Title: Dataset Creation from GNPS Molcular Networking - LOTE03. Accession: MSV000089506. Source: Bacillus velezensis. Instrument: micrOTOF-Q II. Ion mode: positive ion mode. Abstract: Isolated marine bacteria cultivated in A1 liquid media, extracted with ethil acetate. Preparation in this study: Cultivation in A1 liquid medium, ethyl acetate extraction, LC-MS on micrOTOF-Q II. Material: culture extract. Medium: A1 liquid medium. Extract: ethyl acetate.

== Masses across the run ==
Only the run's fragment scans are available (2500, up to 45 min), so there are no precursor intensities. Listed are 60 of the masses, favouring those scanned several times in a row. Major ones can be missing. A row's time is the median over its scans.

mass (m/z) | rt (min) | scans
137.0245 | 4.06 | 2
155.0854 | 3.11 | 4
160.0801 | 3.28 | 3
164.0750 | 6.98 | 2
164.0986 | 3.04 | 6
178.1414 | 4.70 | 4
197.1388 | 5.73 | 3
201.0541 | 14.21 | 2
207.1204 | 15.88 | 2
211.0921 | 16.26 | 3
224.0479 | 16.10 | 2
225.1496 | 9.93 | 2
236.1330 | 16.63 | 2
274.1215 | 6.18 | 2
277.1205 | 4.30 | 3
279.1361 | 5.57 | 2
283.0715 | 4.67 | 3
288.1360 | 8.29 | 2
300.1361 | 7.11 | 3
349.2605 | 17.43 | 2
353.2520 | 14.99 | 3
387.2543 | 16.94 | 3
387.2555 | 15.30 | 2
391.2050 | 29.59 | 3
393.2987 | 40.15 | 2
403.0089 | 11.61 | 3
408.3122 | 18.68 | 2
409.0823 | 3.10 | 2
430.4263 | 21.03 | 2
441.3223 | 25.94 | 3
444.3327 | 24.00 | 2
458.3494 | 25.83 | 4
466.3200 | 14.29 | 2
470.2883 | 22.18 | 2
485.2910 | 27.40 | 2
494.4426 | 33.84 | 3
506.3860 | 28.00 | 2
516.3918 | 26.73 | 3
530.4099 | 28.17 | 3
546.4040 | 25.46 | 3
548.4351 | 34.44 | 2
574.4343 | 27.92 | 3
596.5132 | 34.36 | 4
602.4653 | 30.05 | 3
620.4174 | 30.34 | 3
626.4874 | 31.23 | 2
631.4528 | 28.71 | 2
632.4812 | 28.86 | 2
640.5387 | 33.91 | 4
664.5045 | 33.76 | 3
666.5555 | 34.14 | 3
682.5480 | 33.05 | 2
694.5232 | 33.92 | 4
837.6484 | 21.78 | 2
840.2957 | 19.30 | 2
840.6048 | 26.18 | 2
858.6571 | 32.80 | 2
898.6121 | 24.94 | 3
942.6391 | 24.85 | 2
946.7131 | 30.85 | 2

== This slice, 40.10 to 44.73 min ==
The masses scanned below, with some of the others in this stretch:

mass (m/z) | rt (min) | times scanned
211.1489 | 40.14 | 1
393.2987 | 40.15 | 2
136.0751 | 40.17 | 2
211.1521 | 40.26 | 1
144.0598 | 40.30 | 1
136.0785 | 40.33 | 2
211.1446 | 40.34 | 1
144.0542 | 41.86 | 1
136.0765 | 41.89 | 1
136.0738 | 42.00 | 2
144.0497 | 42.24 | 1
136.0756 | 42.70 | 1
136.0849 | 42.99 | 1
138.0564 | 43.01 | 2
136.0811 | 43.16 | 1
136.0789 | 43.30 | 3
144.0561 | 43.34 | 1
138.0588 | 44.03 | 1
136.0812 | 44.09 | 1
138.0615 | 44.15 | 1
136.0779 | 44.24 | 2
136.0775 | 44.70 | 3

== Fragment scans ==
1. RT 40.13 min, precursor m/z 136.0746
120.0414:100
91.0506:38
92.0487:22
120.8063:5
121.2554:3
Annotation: Ion formula probably C6H11NNaO+. (p = 0.54).
Structure candidates for C6H11NO [M+Na]+, most likely first:
  Caprolactam, OC1=NCCCCC1: 30%
  not listed: 70%

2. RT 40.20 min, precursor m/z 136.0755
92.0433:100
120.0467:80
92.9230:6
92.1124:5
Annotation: Ion formula probably C8H10NO+. A better scan would help confirm this. Some main peaks are unassigned, so the spectrum may be mixed.

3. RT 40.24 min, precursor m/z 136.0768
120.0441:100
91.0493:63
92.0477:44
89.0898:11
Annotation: The ion is C8H10NO+. A better scan would help confirm this. Some main peaks are unassigned, so the spectrum may be mixed.

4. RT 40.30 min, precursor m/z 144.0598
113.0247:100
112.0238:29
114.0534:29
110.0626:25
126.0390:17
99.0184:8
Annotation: No confident match or formula.

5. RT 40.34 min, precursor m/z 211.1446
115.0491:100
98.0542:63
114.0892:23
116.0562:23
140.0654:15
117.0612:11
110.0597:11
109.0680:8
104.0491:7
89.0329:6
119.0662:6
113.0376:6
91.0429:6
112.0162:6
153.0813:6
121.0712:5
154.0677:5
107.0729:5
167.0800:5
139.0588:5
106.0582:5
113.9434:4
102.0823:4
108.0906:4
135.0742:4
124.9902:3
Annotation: Ion formula probably C11H19N2O2+. Some main peaks are unassigned, so the spectrum may be mixed.

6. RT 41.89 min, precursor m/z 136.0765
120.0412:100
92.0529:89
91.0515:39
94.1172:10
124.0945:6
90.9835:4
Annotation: The ion is C8H10NO+. A better scan would help confirm this. Some main peaks are unassigned, so the spectrum may be mixed.

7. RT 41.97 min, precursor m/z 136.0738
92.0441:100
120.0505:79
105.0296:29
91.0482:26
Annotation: Ion formula probably C6H11NNaO+. Some main peaks are unassigned, so the spectrum may be mixed.

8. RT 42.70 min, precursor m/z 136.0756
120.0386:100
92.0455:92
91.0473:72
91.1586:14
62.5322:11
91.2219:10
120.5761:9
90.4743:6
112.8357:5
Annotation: Ion formula probably C8H10NO+. The call may need more than this one scan. Some main peaks are unassigned, so the spectrum may be mixed.

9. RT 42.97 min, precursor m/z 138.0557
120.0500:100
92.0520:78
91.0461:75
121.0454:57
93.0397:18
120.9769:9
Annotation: The ion is C7H8NO2+. Some main peaks are unassigned, so the spectrum may be mixed.

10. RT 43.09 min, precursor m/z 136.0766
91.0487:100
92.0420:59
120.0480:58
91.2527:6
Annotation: Ion formula probably C8H10NO+. Some main peaks are unassigned, so the spectrum may be mixed.

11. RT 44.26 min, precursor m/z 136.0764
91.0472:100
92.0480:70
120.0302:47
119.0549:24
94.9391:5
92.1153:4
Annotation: Ion formula probably C8H10NO+. Some main peaks are unassigned, so the spectrum may be mixed.

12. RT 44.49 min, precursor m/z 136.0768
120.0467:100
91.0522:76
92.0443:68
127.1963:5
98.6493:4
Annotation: Ion formula probably C8H10NO+. A better scan would help confirm this. Some main peaks are unassigned, so the spectrum may be mixed.

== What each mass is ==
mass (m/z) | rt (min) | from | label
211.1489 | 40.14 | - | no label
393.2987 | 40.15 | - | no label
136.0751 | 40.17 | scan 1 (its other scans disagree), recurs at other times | tentatively C6H11NNaO+ (perhaps background, or a peak's tail)
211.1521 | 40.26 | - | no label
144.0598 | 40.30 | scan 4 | no label
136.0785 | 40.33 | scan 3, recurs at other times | probably C8H10NO+ (the spectrum may be mixed) (perhaps background, or a peak's tail)
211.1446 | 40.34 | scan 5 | tentatively C11H19N2O2+ (the spectrum may be mixed)
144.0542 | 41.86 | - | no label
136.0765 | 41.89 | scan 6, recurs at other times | probably C8H10NO+ (the spectrum may be mixed) (perhaps background, or a peak's tail)
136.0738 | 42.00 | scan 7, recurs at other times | tentatively C6H11NNaO+ (the spectrum may be mixed) (perhaps background, or a peak's tail)
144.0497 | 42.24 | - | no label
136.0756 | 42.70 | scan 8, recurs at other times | tentatively C8H10NO+ (the spectrum may be mixed) (perhaps background, or a peak's tail)
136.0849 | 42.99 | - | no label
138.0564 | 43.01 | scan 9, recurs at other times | probably C7H8NO2+ (the spectrum may be mixed) (perhaps background, or a peak's tail)
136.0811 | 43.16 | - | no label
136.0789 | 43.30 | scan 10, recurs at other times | tentatively C8H10NO+ (the spectrum may be mixed) (perhaps background, or a peak's tail)
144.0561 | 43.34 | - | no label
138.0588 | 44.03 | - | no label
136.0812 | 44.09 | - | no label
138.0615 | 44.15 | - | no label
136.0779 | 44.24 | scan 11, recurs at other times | tentatively C8H10NO+ (the spectrum may be mixed) (perhaps background, or a peak's tail)
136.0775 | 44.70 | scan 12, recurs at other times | tentatively C8H10NO+ (the spectrum may be mixed) (perhaps background, or a peak's tail)